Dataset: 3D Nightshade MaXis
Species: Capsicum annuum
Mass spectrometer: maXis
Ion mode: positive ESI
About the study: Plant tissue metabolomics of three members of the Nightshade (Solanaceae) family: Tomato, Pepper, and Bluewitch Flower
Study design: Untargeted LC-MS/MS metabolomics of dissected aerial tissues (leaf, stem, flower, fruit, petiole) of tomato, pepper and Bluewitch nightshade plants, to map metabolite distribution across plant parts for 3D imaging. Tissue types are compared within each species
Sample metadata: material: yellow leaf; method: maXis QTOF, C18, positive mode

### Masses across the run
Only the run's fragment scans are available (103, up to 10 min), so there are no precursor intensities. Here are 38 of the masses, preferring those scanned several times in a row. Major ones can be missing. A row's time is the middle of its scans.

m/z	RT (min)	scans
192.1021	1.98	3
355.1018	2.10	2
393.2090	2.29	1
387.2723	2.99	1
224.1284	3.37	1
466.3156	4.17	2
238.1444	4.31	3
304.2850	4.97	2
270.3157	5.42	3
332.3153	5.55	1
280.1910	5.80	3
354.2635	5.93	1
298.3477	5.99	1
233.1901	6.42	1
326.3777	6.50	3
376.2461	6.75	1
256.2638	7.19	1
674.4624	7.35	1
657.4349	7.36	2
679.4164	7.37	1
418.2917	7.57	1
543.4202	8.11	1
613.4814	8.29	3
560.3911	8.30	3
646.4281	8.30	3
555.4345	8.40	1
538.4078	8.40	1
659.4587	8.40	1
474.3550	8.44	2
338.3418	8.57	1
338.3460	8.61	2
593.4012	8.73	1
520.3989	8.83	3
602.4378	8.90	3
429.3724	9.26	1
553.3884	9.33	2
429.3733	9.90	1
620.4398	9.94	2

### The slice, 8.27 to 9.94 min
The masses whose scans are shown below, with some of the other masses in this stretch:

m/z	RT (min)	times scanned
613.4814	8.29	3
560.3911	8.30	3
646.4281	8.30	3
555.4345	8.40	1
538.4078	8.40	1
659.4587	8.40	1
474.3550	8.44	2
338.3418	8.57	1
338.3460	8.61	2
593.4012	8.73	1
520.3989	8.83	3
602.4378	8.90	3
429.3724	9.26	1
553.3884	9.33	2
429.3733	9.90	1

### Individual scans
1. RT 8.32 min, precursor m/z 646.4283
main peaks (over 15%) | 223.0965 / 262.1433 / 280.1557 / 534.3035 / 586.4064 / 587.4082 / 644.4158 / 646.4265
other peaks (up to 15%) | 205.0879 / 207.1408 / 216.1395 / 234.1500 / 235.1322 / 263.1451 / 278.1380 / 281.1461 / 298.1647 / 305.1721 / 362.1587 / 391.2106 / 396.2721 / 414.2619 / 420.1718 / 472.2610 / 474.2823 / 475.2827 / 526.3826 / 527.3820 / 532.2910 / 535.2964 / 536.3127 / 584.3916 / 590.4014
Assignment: Ion C35H61NNaO8+, likely [M+Na]+ of C35H61NO8; structure open. A better scan would help confirm this.
Peak formulas, by exact mass:
  216.1395: C14H18NO+
  223.0965: C12H15O4+
  234.1500: C14H20NO2+
  280.1557: C15H22NO4+
  362.1587: C17H25NNaO6+
  414.2619: C23H37NNaO4+
  474.2823: C25H41NNaO6+
  532.2910: C27H43NNaO8+
  534.3035: C27H45NNaO8+
  586.4064: C33H57NNaO6+
  646.4265: C35H61NNaO8+ (precursor)

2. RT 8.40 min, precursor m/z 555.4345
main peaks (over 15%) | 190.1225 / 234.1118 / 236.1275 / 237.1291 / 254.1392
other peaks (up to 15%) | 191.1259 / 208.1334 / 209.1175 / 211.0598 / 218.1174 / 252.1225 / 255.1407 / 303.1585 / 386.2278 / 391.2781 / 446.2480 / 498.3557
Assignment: Tentative composition C31H59N2O6+. Another ion of the same compound would help confirm this.
Peak formulas, by exact mass:
  190.1225: C12H16NO+
  208.1334: C12H18NO2+
  209.1175: C12H17O3+
  211.0598: C10H11O5+
  218.1174: C13H16NO2+
  234.1118: C13H16NO3+
  236.1275: C13H18NO3+
  252.1225: C13H18NO4+
  254.1392: C13H20NO4+
  303.1585: C18H23O4+
  391.2781: C19H39N2O6+

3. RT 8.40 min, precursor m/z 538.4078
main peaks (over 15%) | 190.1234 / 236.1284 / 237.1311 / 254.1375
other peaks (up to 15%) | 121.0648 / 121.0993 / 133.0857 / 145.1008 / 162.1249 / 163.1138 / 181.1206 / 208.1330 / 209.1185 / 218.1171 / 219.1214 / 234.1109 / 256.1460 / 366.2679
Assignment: Tentative composition C31H56NO6+.
Peak formulas, by exact mass:
  121.0648: C8H9O+
  145.1008: C11H13+
  190.1234: C12H16NO+
  208.1330: C12H18NO2+
  209.1185: C12H17O3+
  218.1171: C13H16NO2+
  234.1109: C13H16NO3+
  236.1284: C13H18NO3+
  254.1375: C13H20NO4+

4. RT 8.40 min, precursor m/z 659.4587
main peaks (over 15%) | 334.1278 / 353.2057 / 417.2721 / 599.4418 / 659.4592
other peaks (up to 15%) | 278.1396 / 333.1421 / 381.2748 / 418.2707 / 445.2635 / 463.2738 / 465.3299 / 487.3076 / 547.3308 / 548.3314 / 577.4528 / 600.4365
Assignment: Ion C36H64N2NaO7+, likely [M+Na]+ of C36H64N2O7; structure open. A better scan would help confirm this.
Peak formulas, by exact mass:
  278.1396: C15H20NO4+
  445.2635: C23H38N2NaO5+
  463.2738: C23H40N2NaO6+
  547.3308: C28H48N2NaO7+
  659.4592: C36H64N2NaO7+ (precursor)

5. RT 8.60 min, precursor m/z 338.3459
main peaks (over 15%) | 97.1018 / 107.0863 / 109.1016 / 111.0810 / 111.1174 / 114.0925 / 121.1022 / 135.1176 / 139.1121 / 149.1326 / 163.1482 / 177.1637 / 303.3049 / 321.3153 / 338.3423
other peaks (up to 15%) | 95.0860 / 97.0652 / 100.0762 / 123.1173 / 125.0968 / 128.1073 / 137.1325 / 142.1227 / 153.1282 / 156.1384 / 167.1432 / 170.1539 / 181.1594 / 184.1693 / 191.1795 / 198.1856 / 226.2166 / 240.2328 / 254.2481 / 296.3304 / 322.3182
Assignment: Small ions: 137.1325 C10H17+, 135.1176 C10H15+, 125.0968 C8H13O+, 123.1173 C9H15+, 121.1022 C9H13+, 114.0925 C6H12NO+, 111.1174 C8H15+, 109.1016 C8H13+, 107.0863 C8H11+, 97.1018 C7H13+, 95.0860 C7H11+. No confident formula. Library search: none.

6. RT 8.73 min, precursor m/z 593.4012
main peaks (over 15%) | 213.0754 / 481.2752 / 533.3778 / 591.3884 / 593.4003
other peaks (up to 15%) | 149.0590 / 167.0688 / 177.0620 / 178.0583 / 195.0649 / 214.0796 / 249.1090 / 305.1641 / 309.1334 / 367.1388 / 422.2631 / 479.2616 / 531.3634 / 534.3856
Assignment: [M+Na]+ of C32H58O8; best candidate, uncertain: tris(2-ethylhexyl) 2-acetyloxypropane-1,2,3-tricarboxylate, CCCCC(CC)COC(=O)CC(CC(=O)OCC(CC)CCCC)(OC(C)=O)C(=O)OCC(CC)CCCC. Class: Carboxylic acids and derivatives.
Peak formulas, by exact mass:
  149.0590: C9H9O2+
  195.0649: C10H11O4+
  213.0754: C10H13O5+
  249.1090: C12H18NaO4+
  309.1334: C16H21O6+
  367.1388: C16H24NaO8+
  479.2616: C24H40NaO8+
  481.2752: C24H42NaO8+
  533.3778: C30H54NaO6+
  593.4003: C32H58NaO8+ (precursor)
Possible structures for C32H58O8 [M+Na]+ (probability):
  tris(2-ethylhexyl) 2-acetyloxypropane-1,2,3-tricarboxylate, CCCCC(CC)COC(=O)CC(CC(=O)OCC(CC)CCCC)(OC(C)=O)C(=O)OCC(CC)CCCC 0.56
  CC(=O)OC(CC(=O)OCCCCCC(C)C)(CC(=O)OCCCCCC(C)C)C(=O)OCCCCCC(C)C 0.06
  other 0.38

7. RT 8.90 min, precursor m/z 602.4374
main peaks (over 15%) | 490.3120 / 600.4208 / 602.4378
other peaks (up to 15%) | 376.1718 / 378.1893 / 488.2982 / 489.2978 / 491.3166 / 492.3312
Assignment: Tentative composition C34H61NNaO6+. A better scan would help confirm this.
Peak formulas, by exact mass:
  376.1718: C18H27NNaO6+
  378.1893: C18H29NNaO6+
  488.2982: C26H43NNaO6+
  490.3120: C26H45NNaO6+
  602.4378: C34H61NNaO6+ (precursor)

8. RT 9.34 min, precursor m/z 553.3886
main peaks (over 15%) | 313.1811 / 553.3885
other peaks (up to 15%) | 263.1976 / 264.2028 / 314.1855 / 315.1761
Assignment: Ion C30H58NaO5S+, likely [M+Na]+ of C30H58O5S; structure open.
Peak formulas, by exact mass:
  263.1976: C15H28NaO2+
  553.3885: C30H58NaO5S+ (precursor)
Possible structures for C30H58O5S [M+Na]+ (probability):
  Didodecyl 3,3'-sulphinylbispropionate, CCCCCCCCCCCCOC(=O)CC[S+]([O-])CCC(=O)OCCCCCCCCCCCC 0.37
  other 0.63

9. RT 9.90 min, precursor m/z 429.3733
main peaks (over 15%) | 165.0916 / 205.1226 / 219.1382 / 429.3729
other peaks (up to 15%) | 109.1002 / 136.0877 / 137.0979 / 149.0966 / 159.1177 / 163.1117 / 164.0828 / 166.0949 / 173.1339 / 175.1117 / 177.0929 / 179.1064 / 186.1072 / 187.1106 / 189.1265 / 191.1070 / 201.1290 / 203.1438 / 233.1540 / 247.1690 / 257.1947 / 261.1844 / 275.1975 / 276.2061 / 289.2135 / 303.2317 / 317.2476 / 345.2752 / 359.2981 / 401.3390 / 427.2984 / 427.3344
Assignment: Ion C29H49O2+, likely [M+H]+ of C29H48O2; structure open. Class: Prenol lipids.
Peak formulas, by exact mass:
  149.0966: C10H13O+
  163.1117: C11H15O+
  165.0916: C10H13O2+
  191.1070: C12H15O2+
  205.1226: C13H17O2+
  219.1382: C14H19O2+
  233.1540: C15H21O2+
  247.1690: C16H23O2+
  261.1844: C17H25O2+
  401.3390: C27H45O2+
  429.3729: C29H49O2+ (precursor)

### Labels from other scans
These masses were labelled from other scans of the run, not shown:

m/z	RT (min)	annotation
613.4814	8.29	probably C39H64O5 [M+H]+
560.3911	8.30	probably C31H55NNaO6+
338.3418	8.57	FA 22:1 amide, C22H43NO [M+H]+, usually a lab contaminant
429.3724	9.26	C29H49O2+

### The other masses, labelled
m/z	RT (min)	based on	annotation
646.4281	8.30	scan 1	probably C35H61NO8 [M+Na]+
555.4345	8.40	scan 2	tentatively C31H59N2O6+
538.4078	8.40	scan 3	tentatively C31H56NO6+
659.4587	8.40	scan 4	probably C36H64N2O7 [M+Na]+
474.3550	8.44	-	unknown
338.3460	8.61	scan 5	unknown
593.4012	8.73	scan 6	tentatively tris(2-ethylhexyl) 2-acetyloxypropane-1,2,3-tricarboxylate, C32H58O8 [M+Na]+, usually a lab contaminant
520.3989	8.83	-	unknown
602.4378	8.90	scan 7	tentatively C34H61NNaO6+
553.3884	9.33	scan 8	probably C30H58O5S [M+Na]+
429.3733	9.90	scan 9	probably C29H48O2 [M+H]+